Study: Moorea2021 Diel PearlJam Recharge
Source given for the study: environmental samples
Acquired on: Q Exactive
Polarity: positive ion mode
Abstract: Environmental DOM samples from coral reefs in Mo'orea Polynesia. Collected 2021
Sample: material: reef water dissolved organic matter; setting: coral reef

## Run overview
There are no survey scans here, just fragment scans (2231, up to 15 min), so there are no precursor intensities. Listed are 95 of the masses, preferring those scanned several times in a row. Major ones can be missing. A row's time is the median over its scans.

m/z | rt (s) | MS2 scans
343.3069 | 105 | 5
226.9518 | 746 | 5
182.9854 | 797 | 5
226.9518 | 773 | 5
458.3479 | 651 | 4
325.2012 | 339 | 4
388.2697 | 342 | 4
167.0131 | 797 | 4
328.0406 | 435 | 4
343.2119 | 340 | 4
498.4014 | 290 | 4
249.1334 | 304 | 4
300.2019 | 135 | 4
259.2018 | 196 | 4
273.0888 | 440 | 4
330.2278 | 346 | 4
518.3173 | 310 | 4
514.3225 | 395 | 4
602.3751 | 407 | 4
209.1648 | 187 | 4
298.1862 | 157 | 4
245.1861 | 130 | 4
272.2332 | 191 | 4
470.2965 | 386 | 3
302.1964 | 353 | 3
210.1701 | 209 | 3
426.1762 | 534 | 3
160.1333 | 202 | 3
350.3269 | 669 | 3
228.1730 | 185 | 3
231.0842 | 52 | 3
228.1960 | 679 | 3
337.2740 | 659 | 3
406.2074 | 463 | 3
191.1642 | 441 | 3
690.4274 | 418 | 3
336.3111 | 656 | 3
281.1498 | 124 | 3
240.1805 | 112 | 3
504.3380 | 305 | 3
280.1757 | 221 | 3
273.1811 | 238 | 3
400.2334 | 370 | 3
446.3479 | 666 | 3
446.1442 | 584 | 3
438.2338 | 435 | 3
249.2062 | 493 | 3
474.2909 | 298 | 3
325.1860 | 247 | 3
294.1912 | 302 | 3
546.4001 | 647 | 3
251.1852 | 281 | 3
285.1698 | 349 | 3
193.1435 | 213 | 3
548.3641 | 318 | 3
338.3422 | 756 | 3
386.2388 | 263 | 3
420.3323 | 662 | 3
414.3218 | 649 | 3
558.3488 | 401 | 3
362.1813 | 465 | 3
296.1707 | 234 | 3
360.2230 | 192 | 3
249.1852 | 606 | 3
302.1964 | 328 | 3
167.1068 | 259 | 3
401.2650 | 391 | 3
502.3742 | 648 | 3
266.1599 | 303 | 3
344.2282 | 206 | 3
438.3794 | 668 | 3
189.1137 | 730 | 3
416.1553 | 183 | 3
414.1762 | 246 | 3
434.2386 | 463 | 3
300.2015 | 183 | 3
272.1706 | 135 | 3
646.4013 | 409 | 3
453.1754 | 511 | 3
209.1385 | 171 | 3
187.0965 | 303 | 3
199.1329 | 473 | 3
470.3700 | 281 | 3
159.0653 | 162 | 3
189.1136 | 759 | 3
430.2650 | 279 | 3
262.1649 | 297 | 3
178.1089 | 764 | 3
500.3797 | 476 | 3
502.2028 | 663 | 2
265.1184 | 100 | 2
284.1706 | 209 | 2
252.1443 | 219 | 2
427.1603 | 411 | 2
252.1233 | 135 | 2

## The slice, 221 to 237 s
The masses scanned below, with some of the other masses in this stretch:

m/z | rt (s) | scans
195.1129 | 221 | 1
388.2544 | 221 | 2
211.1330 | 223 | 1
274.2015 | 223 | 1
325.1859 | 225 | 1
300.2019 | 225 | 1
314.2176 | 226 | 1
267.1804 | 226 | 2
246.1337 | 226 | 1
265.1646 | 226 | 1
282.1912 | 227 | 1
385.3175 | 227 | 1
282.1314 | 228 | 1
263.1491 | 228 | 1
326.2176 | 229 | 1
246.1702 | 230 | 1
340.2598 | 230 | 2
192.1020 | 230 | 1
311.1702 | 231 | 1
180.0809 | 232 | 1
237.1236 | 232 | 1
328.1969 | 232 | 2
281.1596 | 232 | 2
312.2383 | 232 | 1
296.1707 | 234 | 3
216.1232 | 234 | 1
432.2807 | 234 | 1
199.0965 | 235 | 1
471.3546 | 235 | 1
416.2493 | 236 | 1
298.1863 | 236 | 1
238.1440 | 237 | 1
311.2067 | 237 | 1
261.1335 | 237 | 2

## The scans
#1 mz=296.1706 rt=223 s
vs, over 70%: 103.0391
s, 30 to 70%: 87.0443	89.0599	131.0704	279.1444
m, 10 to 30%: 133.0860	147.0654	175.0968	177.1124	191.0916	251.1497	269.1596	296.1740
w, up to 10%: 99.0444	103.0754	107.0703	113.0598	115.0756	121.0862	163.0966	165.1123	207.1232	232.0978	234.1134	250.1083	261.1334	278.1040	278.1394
[M+NH4]+ of C12H22O7; best candidate, uncertain: 1,4,7,10,13,16-hexaoxacyclooctadecan-2-one, O=C1COCCOCCOCCOCCOCCO1. Confidence 0.66.
Chance of each structure for C12H22O7 [M+NH4]+: 1,4,7,10,13,16-hexaoxacyclooctadecan-2-one, O=C1COCCOCCOCCOCCOCCO1, p=0.66; not listed, p=0.34
Annotated peaks: 87.0443 C4H7O2+; 89.0599 C4H9O2+; 103.0391 C4H7O3+; 103.0754 C5H11O2+; 115.0756 C6H11O2+; 131.0704 C6H11O3+; 133.0860 C6H13O3+; 147.0654 C6H11O4+; 163.0966 C7H15O4+; 165.1123 C7H17O4+; 175.0968 C8H15O4+; 177.1124 C8H17O4+; 191.0916 C8H15O5+; 251.1497 C11H23O6+ (loss of CH3NO); 261.1334 C12H21O6+ (loss of H2O + NH3); 269.1596 C11H25O7+ (loss of HCN); 279.1444 C12H23O7+ (loss of NH3); 296.1740 precursor

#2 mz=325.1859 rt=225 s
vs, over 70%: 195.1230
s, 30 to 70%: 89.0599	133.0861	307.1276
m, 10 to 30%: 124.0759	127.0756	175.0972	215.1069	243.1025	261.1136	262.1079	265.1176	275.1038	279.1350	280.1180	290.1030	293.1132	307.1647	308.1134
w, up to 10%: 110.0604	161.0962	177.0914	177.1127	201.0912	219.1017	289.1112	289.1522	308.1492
By mass alone: 133.0861 C6H13O3+, 124.0759 C7H10NO+, 110.0604 C6H8NO+, 89.0599 C4H9O2+. Often a marker: 133.0861 (polyethylene glycol unit), 89.0599 (polyethylene glycol unit); isomers are possible.

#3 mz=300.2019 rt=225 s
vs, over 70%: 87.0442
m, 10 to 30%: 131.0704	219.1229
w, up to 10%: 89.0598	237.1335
Tentatively Hexaethylene glycol, OCCOCCOCCOCCOCCOCCO or a related isomer (C12H26O7, [M+NH4]+). Confidence 0.61.
Chance of each structure for C12H26O7 [M+NH4]+: Hexaethylene glycol, OCCOCCOCCOCCOCCOCCO, p=0.30; not listed, p=0.70
Annotated peaks: 87.0442 C4H7O2+; 131.0704 C6H11O3+; 219.1229 C10H19O5+; 237.1335 C10H21O6+

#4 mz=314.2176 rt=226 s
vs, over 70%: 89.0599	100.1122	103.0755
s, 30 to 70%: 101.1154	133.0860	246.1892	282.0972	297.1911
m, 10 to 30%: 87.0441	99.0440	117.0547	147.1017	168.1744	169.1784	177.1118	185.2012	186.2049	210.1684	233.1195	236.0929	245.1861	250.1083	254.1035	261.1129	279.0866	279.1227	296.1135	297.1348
Ion formula C13H32NO7+; adduct and structure open. Confidence 0.99.
Annotated peaks: 87.0441 C4H7O2+; 89.0599 C4H9O2+; 99.0440 C5H7O2+; 103.0755 C5H11O2+; 117.0547 C5H9O3+; 133.0860 C6H13O3+; 147.1017 C7H15O3+; 168.1744 C11H22N+; 297.1911 C13H29O7+ (loss of NH3)

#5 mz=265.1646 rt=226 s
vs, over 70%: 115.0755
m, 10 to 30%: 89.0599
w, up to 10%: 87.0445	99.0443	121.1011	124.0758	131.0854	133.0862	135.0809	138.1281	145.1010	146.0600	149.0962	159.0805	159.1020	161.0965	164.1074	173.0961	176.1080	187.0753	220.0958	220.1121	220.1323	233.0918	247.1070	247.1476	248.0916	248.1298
Ion formula C12H25O6+; adduct and structure open. Confidence 1.00.
Annotated peaks: 87.0445 C4H7O2+; 89.0599 C4H9O2+; 115.0755 C6H11O2+; 133.0862 C6H13O3+; 159.1020 C8H15O3+

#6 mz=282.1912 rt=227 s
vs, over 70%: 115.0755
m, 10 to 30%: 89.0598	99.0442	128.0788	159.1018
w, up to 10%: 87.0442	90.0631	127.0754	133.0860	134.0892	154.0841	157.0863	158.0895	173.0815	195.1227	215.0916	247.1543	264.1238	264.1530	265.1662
Likely formula C12H24O6 ([M+NH4]+, ion C12H28NO6+). Confidence 0.97.
Chance of each structure for C12H24O6 [M+NH4]+: 2-[2-[2-(2-hydroxyethoxy)ethoxy]ethoxy]ethyl butanoate, CCCC(=O)OCCOCCOCCOCCO, p=0.26; CC(=O)CCOCCOCCOCCOCCO, p=0.13; CC(C)C(=O)OCCOCCOCCOCCO, p=0.13; not listed, p=0.48
Annotated peaks: 89.0598 C4H9O2+; 99.0442 C5H7O2+; 115.0755 C6H11O2+; 127.0754 C7H11O2+; 133.0860 C6H13O3+; 247.1543 C12H23O5+ (loss of H2O + NH3)

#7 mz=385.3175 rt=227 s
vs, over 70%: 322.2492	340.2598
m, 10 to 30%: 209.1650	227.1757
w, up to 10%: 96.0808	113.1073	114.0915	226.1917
Formula candidates: C20H41N4O3+ 0.80. Top candidate: [M+H]+ of C20H40N4O3. Under C20H41N4O3+: assigned ions: 340.2598 C18H34N3O3+, 322.2492 C18H32N3O2+, 227.1757 C12H23N2O2+, 209.1650 C12H21N2O+, 114.0915 C6H12NO+, 96.0808 C6H10N+. Neutral losses: C2H7N to 340.2598.

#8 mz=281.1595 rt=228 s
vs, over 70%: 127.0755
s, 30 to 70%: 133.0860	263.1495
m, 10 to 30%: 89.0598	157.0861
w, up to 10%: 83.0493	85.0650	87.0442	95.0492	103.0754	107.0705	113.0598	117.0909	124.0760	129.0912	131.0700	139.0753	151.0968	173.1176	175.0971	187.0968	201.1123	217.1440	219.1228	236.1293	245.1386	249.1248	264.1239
Ion formula C12H25O7+; adduct and structure open. Confidence 1.00.
Annotated peaks: 85.0650 C5H9O+; 87.0442 C4H7O2+; 89.0598 C4H9O2+; 127.0755 C7H11O2+; 129.0912 C7H13O2+; 133.0860 C6H13O3+; 175.0971 C8H15O4+; 263.1495 C12H23O6+ (loss of H2O)

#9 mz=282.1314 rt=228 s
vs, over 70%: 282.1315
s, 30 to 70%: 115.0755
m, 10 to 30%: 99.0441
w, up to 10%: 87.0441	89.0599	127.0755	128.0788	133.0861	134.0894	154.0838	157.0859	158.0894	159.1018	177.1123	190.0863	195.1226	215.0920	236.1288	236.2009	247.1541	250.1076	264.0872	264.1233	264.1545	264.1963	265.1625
Likely formula C12H21NO5 ([M+Na]+, ion C12H21NNaO5+). Confidence 0.78.
Annotated peaks: 89.0599 C4H9O2+; 99.0441 C5H7O2+; 115.0755 C6H11O2+; 127.0755 C7H11O2+; 133.0861 C6H13O3+; 159.1018 C8H15O3+; 282.1315 precursor

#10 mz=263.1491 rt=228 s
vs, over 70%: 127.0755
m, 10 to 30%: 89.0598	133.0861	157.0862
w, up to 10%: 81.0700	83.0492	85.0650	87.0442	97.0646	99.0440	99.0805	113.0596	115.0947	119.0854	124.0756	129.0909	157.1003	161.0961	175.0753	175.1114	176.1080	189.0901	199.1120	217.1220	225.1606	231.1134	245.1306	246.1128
Ion formula C12H23O6+; adduct and structure open. Confidence 0.99.
Annotated peaks: 81.0700 C6H9+; 83.0492 C5H7O+; 85.0650 C5H9O+; 87.0442 C4H7O2+; 89.0598 C4H9O2+; 99.0805 C6H11O+; 113.0596 C6H9O2+; 127.0755 C7H11O2+; 129.0909 C7H13O2+; 133.0861 C6H13O3+; 157.0862 C8H13O3+

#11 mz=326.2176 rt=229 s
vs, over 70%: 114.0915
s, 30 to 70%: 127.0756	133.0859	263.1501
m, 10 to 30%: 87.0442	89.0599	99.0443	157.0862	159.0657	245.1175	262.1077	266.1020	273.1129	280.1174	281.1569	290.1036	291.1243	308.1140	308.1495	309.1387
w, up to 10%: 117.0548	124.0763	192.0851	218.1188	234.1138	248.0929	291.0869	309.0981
Ion formula probably C14H32NO7+. Confidence 0.56.
Annotated peaks: 87.0442 C4H7O2+; 89.0599 C4H9O2+; 99.0443 C5H7O2+; 114.0915 C6H12NO+; 117.0548 C5H9O3+; 124.0763 C7H10NO+; 127.0756 C7H11O2+; 133.0859 C6H13O3+; 157.0862 C8H13O3+; 159.0657 C7H11O4+; 263.1501 C12H23O6+

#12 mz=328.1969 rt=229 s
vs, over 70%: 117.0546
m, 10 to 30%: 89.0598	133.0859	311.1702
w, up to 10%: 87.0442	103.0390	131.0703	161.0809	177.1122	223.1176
[M+NH4]+ of C13H26O8, probably COC(=O)COCCOCCOCCOCCOCCO. Confidence 0.73.
Chance of each structure for C13H26O8 [M+NH4]+: COC(=O)COCCOCCOCCOCCOCCO, p=0.73; not listed, p=0.27
Annotated peaks: 89.0598 C4H9O2+; 117.0546 C5H9O3+; 133.0859 C6H13O3+; 161.0809 C7H13O4+; 177.1122 C8H17O4+; 311.1702 C13H27O8+ (loss of NH3)

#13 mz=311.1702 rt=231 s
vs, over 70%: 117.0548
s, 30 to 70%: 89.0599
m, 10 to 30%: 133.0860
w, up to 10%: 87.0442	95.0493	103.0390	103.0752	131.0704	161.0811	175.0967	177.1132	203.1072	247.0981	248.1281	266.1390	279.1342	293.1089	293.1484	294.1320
Appears at about the same time as scan 12, and the two masses fit one molecule, C13H26O8, as [M+NH4]+ there and [M+H]+ here. [M+H]+ of C13H26O8; best candidate, uncertain: COC(=O)COCCOCCOCCOCCOCCO. Confidence 0.63. Class: Carboxylic acids and derivatives.
Chance of each structure for C13H26O8 [M+H]+: COC(=O)COCCOCCOCCOCCOCCO, p=0.63; not listed, p=0.37
Annotated peaks: 89.0599 C4H9O2+; 117.0548 C5H9O3+; 133.0860 C6H13O3+; 161.0811 C7H13O4+

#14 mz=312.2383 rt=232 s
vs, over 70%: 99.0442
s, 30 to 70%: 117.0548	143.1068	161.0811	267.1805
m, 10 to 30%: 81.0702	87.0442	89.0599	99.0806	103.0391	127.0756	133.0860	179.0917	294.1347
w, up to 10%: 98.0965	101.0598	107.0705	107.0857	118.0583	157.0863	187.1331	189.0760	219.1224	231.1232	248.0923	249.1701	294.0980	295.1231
Likely formula C14H30O6 ([M+NH4]+, ion C14H34NO6+). Confidence 0.87. Class: Organooxygen compounds. A better scan would help confirm this.
Annotated peaks: 81.0702 C6H9+; 87.0442 C4H7O2+; 89.0599 C4H9O2+; 99.0442 C5H7O2+; 99.0806 C6H11O+; 101.0598 C5H9O2+; 103.0391 C4H7O3+; 107.0705 C4H11O3+; 117.0548 C5H9O3+; 127.0756 C7H11O2+; 133.0860 C6H13O3+; 143.1068 C8H15O2+; 157.0863 C8H13O3+; 161.0811 C7H13O4+; 249.1701 C12H25O5+; 267.1805 C12H27O6+ (loss of C2H7N)

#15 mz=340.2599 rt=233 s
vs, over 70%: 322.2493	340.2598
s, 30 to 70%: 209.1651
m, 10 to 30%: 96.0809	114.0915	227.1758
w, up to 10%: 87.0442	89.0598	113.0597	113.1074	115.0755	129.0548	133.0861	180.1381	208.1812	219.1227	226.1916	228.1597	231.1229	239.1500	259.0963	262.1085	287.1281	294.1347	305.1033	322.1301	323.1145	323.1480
[M+H]+ of C18H33N3O3; best candidate, uncertain: O=C1CCCCCNC(=O)CCCCCNC(=O)CCCCCN1. Confidence 0.68. Class: Lactams.
Chance of each structure: O=C1CCCCCNC(=O)CCCCCNC(=O)CCCCCN1 as [M+H]+, p=0.68; 6-[6-(6-aminohexanoylamino)hexanoylamino]hexanoic acid, NCCCCCC(=O)NCCCCCC(=O)NCCCCCC(=O)O as [M+H-H2O]+, p=0.03; not listed, p=0.29
Annotated peaks: 96.0809 C6H10N+; 113.1074 C6H13N2+; 114.0915 C6H12NO+; 129.0548 C6H9O3+; 209.1651 C12H21N2O+; 226.1916 C12H24N3O+; 227.1758 C12H23N2O2+; 322.2493 C18H32N3O2+ (loss of H2O); 340.2598 precursor

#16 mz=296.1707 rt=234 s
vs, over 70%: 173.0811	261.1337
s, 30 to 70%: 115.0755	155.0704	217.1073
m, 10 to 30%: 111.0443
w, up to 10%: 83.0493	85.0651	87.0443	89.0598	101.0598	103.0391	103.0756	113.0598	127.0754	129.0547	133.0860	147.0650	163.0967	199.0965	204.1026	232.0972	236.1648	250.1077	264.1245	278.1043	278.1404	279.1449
Ion formula C12H26NO7+; adduct and structure open. Confidence 0.99.
Annotated peaks: 83.0493 C5H7O+; 87.0443 C4H7O2+; 89.0598 C4H9O2+; 101.0598 C5H9O2+; 103.0391 C4H7O3+; 111.0443 C6H7O2+; 115.0755 C6H11O2+; 129.0547 C6H9O3+; 155.0704 C8H11O3+; 217.1073 C10H17O5+; 261.1337 C12H21O6+ (loss of H2O + NH3)

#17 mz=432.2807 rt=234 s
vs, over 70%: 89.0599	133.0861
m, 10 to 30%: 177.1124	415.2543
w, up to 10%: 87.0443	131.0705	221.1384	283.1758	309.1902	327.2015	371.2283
[M+NH4]+ of C18H38O10, probably Nonaethylene glycol, OCCOCCOCCOCCOCCOCCOCCOCCOCCO. Confidence 0.88.
Chance of each structure for C18H38O10 [M+NH4]+: Nonaethylene glycol, OCCOCCOCCOCCOCCOCCOCCOCCOCCO, p=0.88; not listed, p=0.12
Annotated peaks: 87.0443 C4H7O2+; 89.0599 C4H9O2+; 133.0861 C6H13O3+; 177.1124 C8H17O4+; 415.2543 C18H39O10+ (loss of NH3)

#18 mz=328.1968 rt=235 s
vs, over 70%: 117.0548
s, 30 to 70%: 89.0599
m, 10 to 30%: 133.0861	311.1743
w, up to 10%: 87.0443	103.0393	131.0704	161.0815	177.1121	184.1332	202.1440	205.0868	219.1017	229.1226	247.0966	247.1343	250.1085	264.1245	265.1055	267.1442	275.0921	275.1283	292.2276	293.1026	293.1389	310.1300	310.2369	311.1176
Tentatively COC(=O)COCCOCCOCCOCCOCCO or a related isomer (C13H26O8, [M+NH4]+). Confidence 0.52.
Chance of each structure for C13H26O8 [M+NH4]+: COC(=O)COCCOCCOCCOCCOCCO, p=0.24; not listed, p=0.76
Annotated peaks: 89.0599 C4H9O2+; 117.0548 C5H9O3+; 133.0861 C6H13O3+; 161.0815 C7H13O4+; 177.1121 C8H17O4+

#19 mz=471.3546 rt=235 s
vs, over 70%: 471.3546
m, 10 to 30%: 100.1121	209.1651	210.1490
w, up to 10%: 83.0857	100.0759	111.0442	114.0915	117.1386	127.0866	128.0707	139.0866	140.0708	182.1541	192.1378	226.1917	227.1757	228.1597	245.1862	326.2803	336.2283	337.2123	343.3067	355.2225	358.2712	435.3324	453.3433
Tentatively NCCCCCCNC(=O)CCCCC(=O)NCCCCCCNC(=O)CCCCC(=O)O or a related isomer (C24H46N4O5, [M+H]+). Confidence 0.52.
Chance of each structure for C24H46N4O5 [M+H]+: NCCCCCCNC(=O)CCCCC(=O)NCCCCCCNC(=O)CCCCC(=O)O, p=0.40; not listed, p=0.60
Annotated peaks: 83.0857 C6H11+; 100.1121 C6H14N+; 111.0442 C6H7O2+; 117.1386 C6H17N2+; 128.0707 C6H10NO2+; 182.1541 C11H20NO+; 209.1651 C12H21N2O+; 210.1490 C12H20NO2+; 226.1917 C12H24N3O+; 227.1757 C12H23N2O2+; 228.1597 C12H22NO3+; 245.1862 C12H25N2O3+; 326.2803 C18H36N3O2+; 343.3067 C18H39N4O2+; 435.3324 C24H43N4O3+ (loss of 2 H2O); 453.3433 C24H45N4O4+ (loss of H2O); 471.3546 precursor

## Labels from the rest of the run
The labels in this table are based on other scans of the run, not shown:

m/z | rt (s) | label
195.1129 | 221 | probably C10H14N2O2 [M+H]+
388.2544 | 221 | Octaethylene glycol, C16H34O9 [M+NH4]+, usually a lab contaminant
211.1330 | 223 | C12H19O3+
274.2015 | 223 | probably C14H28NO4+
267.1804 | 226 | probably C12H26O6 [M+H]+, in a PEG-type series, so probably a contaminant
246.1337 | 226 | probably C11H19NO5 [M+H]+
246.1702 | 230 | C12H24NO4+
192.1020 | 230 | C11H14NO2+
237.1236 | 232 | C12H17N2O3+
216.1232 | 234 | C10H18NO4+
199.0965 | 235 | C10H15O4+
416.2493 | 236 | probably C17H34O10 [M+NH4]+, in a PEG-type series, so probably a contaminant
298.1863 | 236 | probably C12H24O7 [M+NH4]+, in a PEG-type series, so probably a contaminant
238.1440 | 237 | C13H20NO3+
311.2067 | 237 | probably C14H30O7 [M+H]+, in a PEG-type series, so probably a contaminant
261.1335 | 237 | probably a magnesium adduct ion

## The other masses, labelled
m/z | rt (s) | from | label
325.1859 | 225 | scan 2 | unlabelled
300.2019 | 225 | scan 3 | tentatively Hexaethylene glycol or an isomer, C12H26O7 [M+NH4]+, usually a lab contaminant
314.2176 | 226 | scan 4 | C13H32NO7+
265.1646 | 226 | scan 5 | C12H25O6+
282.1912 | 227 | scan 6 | probably C12H24O6 [M+NH4]+, in a PEG-type series, so probably a contaminant
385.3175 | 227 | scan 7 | unlabelled
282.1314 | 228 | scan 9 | probably C12H21NO5 [M+Na]+
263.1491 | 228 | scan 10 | C12H23O6+
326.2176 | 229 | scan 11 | tentatively C14H32NO7+, in a PEG-type series, so probably a contaminant
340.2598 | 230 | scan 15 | tentatively O=C1CCCCCNC(=O)CCCCCNC(=O)CCCCCN1, C18H33N3O3 [M+H]+, usually a lab contaminant
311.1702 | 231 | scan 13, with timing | probably [M+H]+ of the molecule that gives 328.1969 (likely COC(=O)COCCOCCOCCOCCOCCO), usually a lab contaminant
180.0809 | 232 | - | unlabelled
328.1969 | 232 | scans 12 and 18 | likely COC(=O)COCCOCCOCCOCCOCCO, C13H26O8 [M+NH4]+, usually a lab contaminant
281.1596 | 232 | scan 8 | C12H25O7+
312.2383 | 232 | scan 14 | probably C14H30O6 [M+NH4]+
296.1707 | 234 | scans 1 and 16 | tentatively 1,4,7,10,13,16-hexaoxacyclooctadecan-2-one, C12H22O7 [M+NH4]+, usually a lab contaminant
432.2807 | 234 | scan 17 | likely Nonaethylene glycol, C18H38O10 [M+NH4]+, usually a lab contaminant
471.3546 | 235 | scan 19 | tentatively NCCCCCCNC(=O)CCCCC(=O)NCCCCCCNC(=O)CCCCC(=O)O or an isomer, C24H46N4O5 [M+H]+, usually a lab contaminant

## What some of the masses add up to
- At 232 s, 2 masses probably come from one molecule, likely COC(=O)COCCOCCOCCOCCOCCO (C13H26O8), usually a lab contaminant: 328.1969 [M+NH4]+ and 311.1702 [M+H]+.